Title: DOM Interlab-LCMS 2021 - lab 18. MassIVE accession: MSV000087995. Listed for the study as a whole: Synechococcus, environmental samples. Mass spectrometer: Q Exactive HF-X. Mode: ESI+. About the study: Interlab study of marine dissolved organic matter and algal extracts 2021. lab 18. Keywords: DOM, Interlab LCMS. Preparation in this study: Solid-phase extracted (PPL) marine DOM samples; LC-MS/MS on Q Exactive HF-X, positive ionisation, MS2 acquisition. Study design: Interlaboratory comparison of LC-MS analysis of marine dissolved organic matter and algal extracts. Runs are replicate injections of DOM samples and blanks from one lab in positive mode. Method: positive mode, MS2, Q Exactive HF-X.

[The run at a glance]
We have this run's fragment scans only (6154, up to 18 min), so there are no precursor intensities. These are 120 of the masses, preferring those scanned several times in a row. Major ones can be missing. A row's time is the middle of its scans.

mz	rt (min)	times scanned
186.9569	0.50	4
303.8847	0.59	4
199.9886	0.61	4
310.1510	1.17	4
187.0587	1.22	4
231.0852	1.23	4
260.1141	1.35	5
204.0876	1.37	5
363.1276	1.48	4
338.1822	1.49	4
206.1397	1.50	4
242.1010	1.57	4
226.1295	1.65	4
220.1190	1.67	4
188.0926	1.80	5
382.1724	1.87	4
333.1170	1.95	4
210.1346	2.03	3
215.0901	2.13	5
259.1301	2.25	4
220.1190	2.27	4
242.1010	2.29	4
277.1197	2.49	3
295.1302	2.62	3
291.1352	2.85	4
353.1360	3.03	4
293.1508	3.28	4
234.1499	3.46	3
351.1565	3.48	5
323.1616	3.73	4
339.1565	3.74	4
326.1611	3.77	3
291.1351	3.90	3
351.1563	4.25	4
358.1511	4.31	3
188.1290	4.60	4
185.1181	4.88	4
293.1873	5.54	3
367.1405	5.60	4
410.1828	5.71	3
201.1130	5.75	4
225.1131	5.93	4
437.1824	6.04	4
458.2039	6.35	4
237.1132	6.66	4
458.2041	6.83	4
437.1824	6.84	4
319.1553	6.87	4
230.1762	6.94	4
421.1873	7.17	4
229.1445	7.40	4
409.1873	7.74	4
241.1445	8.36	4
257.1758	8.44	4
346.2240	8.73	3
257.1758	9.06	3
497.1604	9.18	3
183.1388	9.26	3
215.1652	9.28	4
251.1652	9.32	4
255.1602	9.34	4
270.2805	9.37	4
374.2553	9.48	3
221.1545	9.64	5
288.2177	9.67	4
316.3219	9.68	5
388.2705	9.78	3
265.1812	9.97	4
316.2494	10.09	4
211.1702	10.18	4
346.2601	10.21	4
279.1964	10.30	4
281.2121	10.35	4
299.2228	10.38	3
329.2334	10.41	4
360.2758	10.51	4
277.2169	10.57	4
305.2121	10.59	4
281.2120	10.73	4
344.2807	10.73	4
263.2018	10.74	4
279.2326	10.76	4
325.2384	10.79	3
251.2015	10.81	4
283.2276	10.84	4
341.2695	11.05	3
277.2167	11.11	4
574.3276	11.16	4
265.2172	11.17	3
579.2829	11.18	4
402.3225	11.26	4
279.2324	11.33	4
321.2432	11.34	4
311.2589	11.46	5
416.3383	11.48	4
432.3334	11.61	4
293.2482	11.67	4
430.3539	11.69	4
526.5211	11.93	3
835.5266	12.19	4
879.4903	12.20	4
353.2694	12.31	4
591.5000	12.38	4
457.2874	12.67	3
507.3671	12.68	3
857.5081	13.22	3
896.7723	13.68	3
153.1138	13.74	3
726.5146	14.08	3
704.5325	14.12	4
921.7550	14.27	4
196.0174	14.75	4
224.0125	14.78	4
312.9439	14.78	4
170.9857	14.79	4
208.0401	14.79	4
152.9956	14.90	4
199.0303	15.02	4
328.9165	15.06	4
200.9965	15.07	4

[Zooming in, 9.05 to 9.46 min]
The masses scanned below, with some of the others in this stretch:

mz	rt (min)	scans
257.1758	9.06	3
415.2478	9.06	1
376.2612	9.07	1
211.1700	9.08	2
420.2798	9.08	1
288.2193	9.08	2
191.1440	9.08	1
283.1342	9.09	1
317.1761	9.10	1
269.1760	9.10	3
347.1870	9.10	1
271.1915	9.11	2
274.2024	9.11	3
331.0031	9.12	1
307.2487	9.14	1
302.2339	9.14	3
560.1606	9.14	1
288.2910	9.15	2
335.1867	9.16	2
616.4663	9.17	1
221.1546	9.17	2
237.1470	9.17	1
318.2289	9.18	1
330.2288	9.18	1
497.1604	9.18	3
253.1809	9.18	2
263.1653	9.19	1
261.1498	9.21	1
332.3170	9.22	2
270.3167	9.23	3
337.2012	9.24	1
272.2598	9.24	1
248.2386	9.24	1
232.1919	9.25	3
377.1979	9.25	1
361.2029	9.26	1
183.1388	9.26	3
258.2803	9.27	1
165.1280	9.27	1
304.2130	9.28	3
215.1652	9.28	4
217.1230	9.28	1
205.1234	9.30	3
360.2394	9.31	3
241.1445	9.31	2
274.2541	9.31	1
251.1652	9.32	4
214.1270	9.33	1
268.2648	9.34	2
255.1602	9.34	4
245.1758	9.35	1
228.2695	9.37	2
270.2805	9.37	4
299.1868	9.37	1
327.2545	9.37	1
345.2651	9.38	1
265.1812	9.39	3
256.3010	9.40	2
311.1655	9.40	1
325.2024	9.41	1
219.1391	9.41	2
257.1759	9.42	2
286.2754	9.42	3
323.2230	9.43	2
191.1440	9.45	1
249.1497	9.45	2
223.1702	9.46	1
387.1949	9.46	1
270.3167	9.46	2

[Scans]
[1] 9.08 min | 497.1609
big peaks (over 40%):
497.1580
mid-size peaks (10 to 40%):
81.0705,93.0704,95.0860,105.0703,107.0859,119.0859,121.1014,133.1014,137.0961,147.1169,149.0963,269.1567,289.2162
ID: Low-mass fragments fit 147.1169 C11H15+, 133.1014 C10H13+, 119.0859 C9H11+, 107.0859 C8H11+, 105.0703 C8H9+, 95.0860 C7H11+, 93.0704 C7H9+, 81.0705 C6H9+. Tentative formulas, best first: C22H29N2O9S+, score 0.11. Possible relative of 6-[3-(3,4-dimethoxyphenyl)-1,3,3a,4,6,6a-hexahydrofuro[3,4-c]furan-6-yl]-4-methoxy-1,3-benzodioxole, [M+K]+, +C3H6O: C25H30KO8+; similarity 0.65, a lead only.

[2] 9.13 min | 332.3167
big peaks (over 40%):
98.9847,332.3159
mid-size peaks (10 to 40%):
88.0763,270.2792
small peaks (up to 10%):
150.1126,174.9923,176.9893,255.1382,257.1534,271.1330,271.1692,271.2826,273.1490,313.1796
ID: Tentative composition C19H42NO3+.

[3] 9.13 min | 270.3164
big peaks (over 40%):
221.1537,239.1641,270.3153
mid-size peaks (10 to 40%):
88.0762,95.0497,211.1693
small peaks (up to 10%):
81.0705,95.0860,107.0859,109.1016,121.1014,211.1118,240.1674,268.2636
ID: Tentative composition C18H40N+.

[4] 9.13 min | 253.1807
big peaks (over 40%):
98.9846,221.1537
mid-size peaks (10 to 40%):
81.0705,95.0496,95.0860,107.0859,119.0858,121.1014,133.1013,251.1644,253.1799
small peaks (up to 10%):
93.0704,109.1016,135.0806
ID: C15H25O3+; most likely C15H24O3 as [M+H]+. No structure assigned.
Annotated peaks: 81.0705 C6H9+; 93.0704 C7H9+; 95.0496 C6H7O+; 95.0860 C7H11+; 107.0859 C8H11+; 109.1016 C8H13+; 119.0858 C9H11+; 133.1013 C10H13+; 135.0806 C9H11O+; 221.1537 C14H21O2+ loss of CH4O; 253.1799 C15H25O3+ (precursor)

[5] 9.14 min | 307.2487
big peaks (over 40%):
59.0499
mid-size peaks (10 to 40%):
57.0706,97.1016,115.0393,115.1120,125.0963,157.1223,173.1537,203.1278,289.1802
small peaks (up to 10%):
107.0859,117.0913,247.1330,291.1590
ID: C16H35O5+; most likely C16H34O5 as [M+H]+. No structure assigned. Likely class: Organooxygen compounds.
Annotated peaks: 57.0706 C4H9+; 59.0499 C3H7O+; 97.1016 C7H13+; 107.0859 C8H11+; 115.0393 C5H7O3+; 115.1120 C7H15O+; 117.0913 C6H13O2+; 125.0963 C8H13O+; 157.1223 C9H17O2+; 173.1537 C10H21O2+

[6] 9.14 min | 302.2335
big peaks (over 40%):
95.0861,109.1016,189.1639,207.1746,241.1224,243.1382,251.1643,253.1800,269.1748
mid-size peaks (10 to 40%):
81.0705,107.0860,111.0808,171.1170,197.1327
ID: C16H32NO4+; most likely C16H28O4 as [M+NH4]+. No structure assigned.
Annotated peaks: 81.0705 C6H9+; 95.0861 C7H11+; 107.0860 C8H11+; 109.1016 C8H13+; 111.0808 C7H11O+; 171.1170 C13H15+; 189.1639 C14H21+; 207.1746 C14H23O+; 253.1800 C15H25O3+

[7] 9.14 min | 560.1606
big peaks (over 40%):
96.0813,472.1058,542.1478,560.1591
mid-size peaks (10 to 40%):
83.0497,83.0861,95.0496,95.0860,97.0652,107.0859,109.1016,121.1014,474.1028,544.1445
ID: Neutral losses: H2O to 542.1478. Low-mass fragments fit 109.1016 C8H13+, 107.0859 C8H11+, 97.0652 C6H9O+, 96.0813 C6H10N+, 95.0860 C7H11+, 95.0496 C6H7O+, 83.0861 C6H11+, 83.0497 C5H7O+. Tentative formulas, best first: C27H30NO10S+, score 0.36.

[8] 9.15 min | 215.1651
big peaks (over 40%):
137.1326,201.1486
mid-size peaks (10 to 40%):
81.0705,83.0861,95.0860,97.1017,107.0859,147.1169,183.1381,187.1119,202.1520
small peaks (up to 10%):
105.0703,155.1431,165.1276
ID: C12H23O3+; most likely C12H22O3 as [M+H]+. No structure assigned.
Annotated peaks: 81.0705 C6H9+; 83.0861 C6H11+; 95.0860 C7H11+; 97.1017 C7H13+; 105.0703 C8H9+; 107.0859 C8H11+; 137.1326 C10H17+ loss of C2H6O3; 147.1169 C11H15+; 155.1431 C10H19O+ loss of C2H4O2; 165.1276 C11H17O+; 183.1381 C11H19O2+ loss of CH4O; 201.1486 C11H21O3+ loss of CH2

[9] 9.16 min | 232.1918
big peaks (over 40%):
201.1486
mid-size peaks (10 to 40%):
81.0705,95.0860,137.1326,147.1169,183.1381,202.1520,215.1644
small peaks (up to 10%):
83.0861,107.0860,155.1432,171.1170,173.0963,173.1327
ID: Appears at about the same time as scan 8, and the two masses fit one molecule, C12H22O3, as [M+H]+ there and [M+NH4]+ here. That would make the ion C12H26NO3+.
Annotated peaks: 81.0705 C6H9+; 83.0861 C6H11+; 95.0860 C7H11+; 107.0860 C8H11+; 137.1326 C10H17+; 147.1169 C11H15+; 155.1432 C10H19O+ loss of C2H7NO2; 183.1381 C11H19O2+; 201.1486 C11H21O3+ loss of CH5N; 215.1644 C12H23O3+ loss of NH3

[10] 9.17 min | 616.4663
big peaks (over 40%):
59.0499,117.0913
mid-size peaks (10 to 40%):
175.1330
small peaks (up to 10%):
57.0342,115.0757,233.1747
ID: Likely PPG (10), CC(O)COC(C)COC(C)COC(C)COC(C)COC(C)COC(C)COC(C)COC(C)COC(C)CO (C30H62O11, [M+NH4]+). Likely class: Organooxygen compounds.
Ranked candidates for C30H62O11 [M+NH4]+: PPG (10), CC(O)COC(C)COC(C)COC(C)COC(C)COC(C)COC(C)COC(C)COC(C)COC(C)CO: 79%; CC(O)COC(C)COC(C)COC(C)COC(C)COCC(C)OCC(C)OCC(C)OCC(C)OCC(C)O: 6%; something else: 15%
Annotated peaks: 57.0342 C3H5O+; 59.0499 C3H7O+; 115.0757 C6H11O2+; 117.0913 C6H13O2+; 175.1330 C9H19O3+; 233.1747 C12H25O4+

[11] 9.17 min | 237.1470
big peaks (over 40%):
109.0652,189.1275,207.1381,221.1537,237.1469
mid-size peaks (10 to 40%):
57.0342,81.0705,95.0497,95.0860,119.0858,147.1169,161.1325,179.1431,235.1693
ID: Tentative composition C12H22NaO3+. The call may need more than this one scan.
Annotated peaks: 57.0342 C3H5O+; 81.0705 C6H9+; 95.0497 C6H7O+; 95.0860 C7H11+; 109.0652 C7H9O+; 119.0858 C9H11+; 147.1169 C11H15+; 161.1325 C12H17+; 179.1431 C12H19O+; 237.1469 C12H22NaO3+ (precursor)

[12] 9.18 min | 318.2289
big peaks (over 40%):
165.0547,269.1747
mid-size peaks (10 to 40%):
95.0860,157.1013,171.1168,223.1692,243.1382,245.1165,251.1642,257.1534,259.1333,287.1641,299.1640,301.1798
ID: Tentative composition C16H32NO5+.
Annotated peaks: 95.0860 C7H11+; 157.1013 C12H13+; 165.0547 C9H9O3+; 171.1168 C13H15+; 223.1692 C14H23O2+; 251.1642 C15H23O3+; 269.1747 C15H25O4+

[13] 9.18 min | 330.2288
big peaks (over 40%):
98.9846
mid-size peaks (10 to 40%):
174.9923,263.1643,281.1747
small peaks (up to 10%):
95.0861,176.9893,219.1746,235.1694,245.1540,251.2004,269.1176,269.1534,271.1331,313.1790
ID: Tentative composition C17H32NO5+. The call may need more than this one scan. Much of the strong signal is not assigned to this ion.

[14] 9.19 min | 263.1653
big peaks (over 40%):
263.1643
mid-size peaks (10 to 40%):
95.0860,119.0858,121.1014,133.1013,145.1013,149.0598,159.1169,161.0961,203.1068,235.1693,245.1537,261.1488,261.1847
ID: Ion formula C16H23O3+; adduct and structure open.
Annotated peaks: 95.0860 C7H11+; 119.0858 C9H11+; 133.1013 C10H13+; 145.1013 C11H13+; 149.0598 C9H9O2+; 159.1169 C12H15+; 161.0961 C11H13O+; 203.1068 C13H15O2+ loss of C3H8O; 235.1693 C15H23O2+ loss of CO; 245.1537 C16H21O2+ loss of H2O; 263.1643 C16H23O3+ (precursor)

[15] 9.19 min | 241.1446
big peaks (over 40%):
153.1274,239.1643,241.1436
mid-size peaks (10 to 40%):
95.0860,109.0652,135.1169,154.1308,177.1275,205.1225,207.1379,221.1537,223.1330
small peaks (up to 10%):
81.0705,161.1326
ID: C13H21O4+; most likely C13H20O4 as [M+H]+. No structure assigned.
Annotated peaks: 81.0705 C6H9+; 95.0860 C7H11+; 109.0652 C7H9O+; 135.1169 C10H15+; 153.1274 C10H17O+ loss of C3H4O3; 161.1326 C12H17+ loss of CH4O4; 177.1275 C12H17O+ loss of CH2O2 + H2O; 205.1225 C13H17O2+ loss of 2 H2O; 223.1330 C13H19O3+ loss of H2O; 241.1436 C13H21O4+ (precursor)

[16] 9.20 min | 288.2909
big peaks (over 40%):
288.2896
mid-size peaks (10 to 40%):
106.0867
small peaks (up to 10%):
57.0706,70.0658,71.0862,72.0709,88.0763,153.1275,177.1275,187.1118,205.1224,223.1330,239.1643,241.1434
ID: Ion formula C17H38NO2+; adduct and structure open.
Ranked candidates for C17H34O2 [M+NH4]+: Methyl hexadecanoate, CCCCCCCCCCCCCCCC(=O)OC: 24%; FA 17:0, CCCCCCCCCCCCCCCCC(=O)O: 14%; something else: 62%
Annotated peaks: 57.0706 C4H9+; 70.0658 C4H8N+; 71.0862 C5H11+; 88.0763 C4H10NO+; 106.0867 C4H12NO2+; 153.1275 C10H17O+; 288.2896 C17H38NO2+ (precursor)

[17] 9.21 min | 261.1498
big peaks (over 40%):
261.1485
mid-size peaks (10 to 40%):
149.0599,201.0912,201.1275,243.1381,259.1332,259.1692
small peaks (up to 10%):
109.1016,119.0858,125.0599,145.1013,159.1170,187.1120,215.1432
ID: Ion formula C16H21O3+; adduct and structure open.
Annotated peaks: 109.1016 C8H13+; 119.0858 C9H11+; 125.0599 C7H9O2+; 145.1013 C11H13+; 149.0599 C9H9O2+; 159.1170 C12H15+; 187.1120 C13H15O+ loss of C3H6O2; 201.0912 C13H13O2+ loss of C3H8O; 201.1275 C14H17O+ loss of C2H4O2; 215.1432 C15H19O+ loss of CH2O2; 243.1381 C16H19O2+ loss of H2O; 261.1485 C16H21O3+ (precursor)

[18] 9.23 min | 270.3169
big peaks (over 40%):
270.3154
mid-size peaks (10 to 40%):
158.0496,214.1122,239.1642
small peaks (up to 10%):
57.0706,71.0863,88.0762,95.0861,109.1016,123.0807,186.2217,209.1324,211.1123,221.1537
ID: Tentative composition C18H40N+.

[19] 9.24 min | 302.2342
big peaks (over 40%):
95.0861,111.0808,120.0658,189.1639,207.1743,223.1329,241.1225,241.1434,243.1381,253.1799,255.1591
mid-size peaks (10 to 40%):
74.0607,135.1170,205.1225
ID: Tentative composition C16H32NO4+.
Annotated peaks: 95.0861 C7H11+; 111.0808 C7H11O+; 135.1170 C10H15+; 189.1639 C14H21+; 207.1743 C14H23O+; 253.1799 C15H25O3+

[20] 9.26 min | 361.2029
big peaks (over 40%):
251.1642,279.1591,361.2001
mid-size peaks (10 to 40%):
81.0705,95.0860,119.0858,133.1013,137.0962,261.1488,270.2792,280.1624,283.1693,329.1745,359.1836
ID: Ion formula C21H29O5+; adduct and structure open.
Annotated peaks: 81.0705 C6H9+; 95.0860 C7H11+; 119.0858 C9H11+; 133.1013 C10H13+; 137.0962 C9H13O+; 251.1642 C15H23O3+; 261.1488 C16H21O3+; 279.1591 C16H23O4+ loss of C5H6O; 283.1693 C19H23O2+ loss of C2H6O3; 329.1745 C20H25O4+ loss of CH4O; 361.2001 C21H29O5+ (precursor)

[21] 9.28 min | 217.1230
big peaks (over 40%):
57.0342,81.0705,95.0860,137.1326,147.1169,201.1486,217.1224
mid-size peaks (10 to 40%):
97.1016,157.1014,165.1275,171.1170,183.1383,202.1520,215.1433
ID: Ion formula C14H17O2+; adduct and structure open.
Annotated peaks: 57.0342 C3H5O+; 81.0705 C6H9+; 95.0860 C7H11+; 97.1016 C7H13+; 147.1169 C11H15+ loss of C3H2O2; 157.1014 C12H13+ loss of C2H4O2; 171.1170 C13H15+ loss of CH2O2; 217.1224 C14H17O2+ (precursor)

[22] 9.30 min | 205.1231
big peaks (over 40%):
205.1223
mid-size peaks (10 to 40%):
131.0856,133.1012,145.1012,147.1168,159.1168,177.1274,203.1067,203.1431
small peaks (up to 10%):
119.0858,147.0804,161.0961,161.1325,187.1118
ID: Ion formula C13H17O2+; adduct and structure open.
Annotated peaks: 119.0858 C9H11+ loss of C4H6O2; 131.0856 C10H11+ loss of C3H6O2; 133.1012 C10H13+ loss of C3H4O2; 145.1012 C11H13+ loss of C2H4O2; 147.0804 C10H11O+ loss of C3H6O; 147.1168 C11H15+ loss of C2H2O2; 159.1168 C12H15+ loss of CH2O2; 161.0961 C11H13O+ loss of C2H4O; 161.1325 C12H17+ loss of CO2; 177.1274 C12H17O+ loss of CO; 187.1118 C13H15O+ loss of H2O; 205.1223 C13H17O2+ (precursor)

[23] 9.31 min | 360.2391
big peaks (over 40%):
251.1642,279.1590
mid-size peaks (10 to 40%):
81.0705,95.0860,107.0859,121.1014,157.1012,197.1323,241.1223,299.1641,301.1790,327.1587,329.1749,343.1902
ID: C18H34NO6+; most likely C18H30O6 as [M+NH4]+. No structure assigned.
Annotated peaks: 81.0705 C6H9+; 95.0860 C7H11+; 107.0859 C8H11+; 157.1012 C12H13+; 197.1323 C15H17+; 251.1642 C15H23O3+; 279.1590 C16H23O4+

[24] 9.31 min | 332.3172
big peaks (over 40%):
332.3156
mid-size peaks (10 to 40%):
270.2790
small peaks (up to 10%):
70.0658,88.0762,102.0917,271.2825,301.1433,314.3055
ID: C19H42NO3+; most likely C19H41NO3 as [M+H]+. No structure assigned.
Ranked candidates for C19H41NO3 [M+H]+: CCCCCCCCCCCCCN(CCO)CCOCCO (in silico): 16%; something else: 84%
Annotated peaks: 70.0658 C4H8N+; 88.0762 C4H10NO+; 102.0917 C5H12NO+; 270.2790 C17H36NO+ loss of C2H6O2; 314.3055 C19H40NO2+ loss of H2O; 332.3156 C19H42NO3+ (precursor)

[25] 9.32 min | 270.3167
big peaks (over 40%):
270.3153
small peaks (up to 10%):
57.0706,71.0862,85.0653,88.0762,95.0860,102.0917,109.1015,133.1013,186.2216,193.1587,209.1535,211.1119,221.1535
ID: Ion formula C18H40N+; adduct and structure open.

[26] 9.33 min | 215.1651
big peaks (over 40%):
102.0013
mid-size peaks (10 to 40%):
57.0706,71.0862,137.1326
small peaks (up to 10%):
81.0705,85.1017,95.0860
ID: C12H23O3+; most likely C12H22O3 as [M+H]+. No structure assigned.

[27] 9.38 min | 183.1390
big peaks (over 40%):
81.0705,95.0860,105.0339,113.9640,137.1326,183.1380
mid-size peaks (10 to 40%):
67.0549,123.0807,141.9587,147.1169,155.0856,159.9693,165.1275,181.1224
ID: C11H19O2+; most likely C11H18O2 as [M+H]+. No structure assigned.
Annotated peaks: 67.0549 C5H7+; 81.0705 C6H9+; 95.0860 C7H11+ loss of C4H8O2; 123.0807 C8H11O+ loss of C3H8O; 137.1326 C10H17+ loss of CH2O2; 147.1169 C11H15+ loss of 2 H2O; 165.1275 C11H17O+ loss of H2O; 183.1380 C11H19O2+ (precursor)

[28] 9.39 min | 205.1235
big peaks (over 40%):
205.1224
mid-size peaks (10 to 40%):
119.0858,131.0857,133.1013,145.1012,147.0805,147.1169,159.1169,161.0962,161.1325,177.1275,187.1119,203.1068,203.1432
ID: Ion formula C13H17O2+; adduct and structure open. Possibly formed in the source.
Annotated peaks: 119.0858 C9H11+ loss of C4H6O2; 131.0857 C10H11+ loss of C3H6O2; 133.1013 C10H13+ loss of C3H4O2; 145.1012 C11H13+ loss of C2H4O2; 147.0805 C10H11O+ loss of C3H6O; 147.1169 C11H15+ loss of C2H2O2; 159.1169 C12H15+ loss of CH2O2; 161.0962 C11H13O+ loss of C2H4O; 161.1325 C12H17+ loss of CO2; 177.1275 C12H17O+ loss of CO; 187.1119 C13H15O+ loss of H2O; 205.1224 C13H17O2+ (precursor)

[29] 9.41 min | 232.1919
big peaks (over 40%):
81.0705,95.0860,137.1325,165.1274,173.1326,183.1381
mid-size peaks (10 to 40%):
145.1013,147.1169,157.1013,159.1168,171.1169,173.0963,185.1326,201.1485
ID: This mass peaks at the same time as that of scan 8, and the two masses fit one molecule, C12H22O3, as [M+H]+ there and [M+NH4]+ here. That would make the ion C12H26NO3+.

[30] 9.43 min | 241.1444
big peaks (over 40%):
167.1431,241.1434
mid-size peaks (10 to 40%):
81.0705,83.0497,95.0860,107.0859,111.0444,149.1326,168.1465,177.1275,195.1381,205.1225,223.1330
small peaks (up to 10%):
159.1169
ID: Ion formula C13H21O4+; adduct and structure open. Possibly formed in the source.
Annotated peaks: 81.0705 C6H9+; 83.0497 C5H7O+; 95.0860 C7H11+; 107.0859 C8H11+; 111.0444 C6H7O2+; 149.1326 C11H17+ loss of C2H4O4; 159.1169 C12H15+; 167.1431 C11H19O+ loss of C2H2O3; 177.1275 C12H17O+ loss of CH2O2 + H2O; 195.1381 C12H19O2+ loss of CH2O2; 205.1225 C13H17O2+ loss of 2 H2O; 223.1330 C13H19O3+ loss of H2O; 241.1434 C13H21O4+ (precursor)

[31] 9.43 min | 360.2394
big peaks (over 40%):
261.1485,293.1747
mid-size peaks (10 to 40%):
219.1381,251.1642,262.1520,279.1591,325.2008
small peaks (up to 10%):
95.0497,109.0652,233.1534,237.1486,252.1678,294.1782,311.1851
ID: C18H34NO6+; most likely C18H30O6 as [M+NH4]+. No structure assigned.
Annotated peaks: 95.0497 C6H7O+; 109.0652 C7H9O+; 233.1534 C15H21O2+; 251.1642 C15H23O3+; 261.1485 C16H21O3+; 279.1591 C16H23O4+; 293.1747 C17H25O4+; 311.1851 C17H27O5+; 325.2008 C18H29O5+ loss of H2O + NH3

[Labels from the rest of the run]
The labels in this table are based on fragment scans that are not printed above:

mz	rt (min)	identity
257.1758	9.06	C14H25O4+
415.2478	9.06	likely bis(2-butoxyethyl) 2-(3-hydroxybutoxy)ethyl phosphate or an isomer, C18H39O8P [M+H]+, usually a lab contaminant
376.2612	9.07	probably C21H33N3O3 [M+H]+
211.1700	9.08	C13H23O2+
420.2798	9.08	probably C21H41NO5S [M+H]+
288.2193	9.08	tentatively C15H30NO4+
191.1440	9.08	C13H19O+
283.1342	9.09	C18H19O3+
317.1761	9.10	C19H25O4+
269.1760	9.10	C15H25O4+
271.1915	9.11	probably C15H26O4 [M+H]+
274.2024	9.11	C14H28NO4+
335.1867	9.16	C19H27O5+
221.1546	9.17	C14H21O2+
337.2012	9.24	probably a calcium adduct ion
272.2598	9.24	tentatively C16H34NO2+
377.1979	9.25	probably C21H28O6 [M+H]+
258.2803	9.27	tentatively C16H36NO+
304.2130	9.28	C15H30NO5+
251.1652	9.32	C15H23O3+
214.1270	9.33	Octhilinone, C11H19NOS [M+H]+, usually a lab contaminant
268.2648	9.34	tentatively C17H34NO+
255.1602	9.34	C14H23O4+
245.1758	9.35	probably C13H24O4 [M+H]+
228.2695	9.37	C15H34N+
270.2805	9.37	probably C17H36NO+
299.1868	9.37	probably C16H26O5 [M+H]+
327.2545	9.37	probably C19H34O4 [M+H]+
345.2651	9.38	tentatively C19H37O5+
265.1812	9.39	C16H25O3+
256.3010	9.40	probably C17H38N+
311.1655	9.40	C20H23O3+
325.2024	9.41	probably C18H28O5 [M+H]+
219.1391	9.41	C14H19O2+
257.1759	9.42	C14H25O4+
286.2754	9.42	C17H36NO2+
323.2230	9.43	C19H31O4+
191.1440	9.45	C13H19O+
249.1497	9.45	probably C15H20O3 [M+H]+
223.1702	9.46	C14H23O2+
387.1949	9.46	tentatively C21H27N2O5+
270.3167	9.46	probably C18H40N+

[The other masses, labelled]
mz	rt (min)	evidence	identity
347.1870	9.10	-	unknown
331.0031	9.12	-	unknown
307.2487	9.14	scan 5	probably C16H34O5 [M+H]+
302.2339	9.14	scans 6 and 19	probably C16H28O4 [M+NH4]+
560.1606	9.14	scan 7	unknown
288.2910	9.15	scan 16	C17H38NO2+
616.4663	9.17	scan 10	likely PPG (10), C30H62O11 [M+NH4]+, usually a lab contaminant
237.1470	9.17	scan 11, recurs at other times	tentatively C12H22NaO3+ (perhaps background, or a peak's tail)
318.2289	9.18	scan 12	tentatively C16H32NO5+
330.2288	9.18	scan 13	tentatively C17H32NO5+ (the spectrum may be mixed)
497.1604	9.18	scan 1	unknown
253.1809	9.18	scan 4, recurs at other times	probably C15H24O3 [M+H]+ (perhaps background, or a peak's tail)
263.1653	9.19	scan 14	C16H23O3+
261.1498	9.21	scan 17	C16H21O3+
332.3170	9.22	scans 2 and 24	probably C19H41NO3 [M+H]+
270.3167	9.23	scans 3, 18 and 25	tentatively C18H40N+
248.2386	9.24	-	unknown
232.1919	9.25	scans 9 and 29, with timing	probably [M+NH4]+ of the molecule that gives 215.1652 (C12H22O3)
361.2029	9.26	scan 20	C21H29O5+
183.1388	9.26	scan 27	probably C11H18O2 [M+H]+
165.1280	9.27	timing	probably [M+H-H2O]+ of the molecule that gives 183.1388 (C11H18O2)
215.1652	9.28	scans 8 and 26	probably C12H22O3 [M+H]+
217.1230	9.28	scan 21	C14H17O2+
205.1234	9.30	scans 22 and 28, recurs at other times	C13H17O2+ (perhaps background, or a peak's tail)
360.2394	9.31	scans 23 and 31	probably C18H30O6 [M+NH4]+
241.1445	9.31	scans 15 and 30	probably C13H20O4 [M+H]+
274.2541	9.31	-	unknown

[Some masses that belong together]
- At 9.26 min, 2 masses probably come from one molecule, C11H18O2: 183.1388 [M+H]+ and 165.1280 [M+H-H2O]+.
- At 9.28 min, 2 masses probably come from one molecule, C12H22O3: 215.1652 [M+H]+ and 232.1919 [M+NH4]+.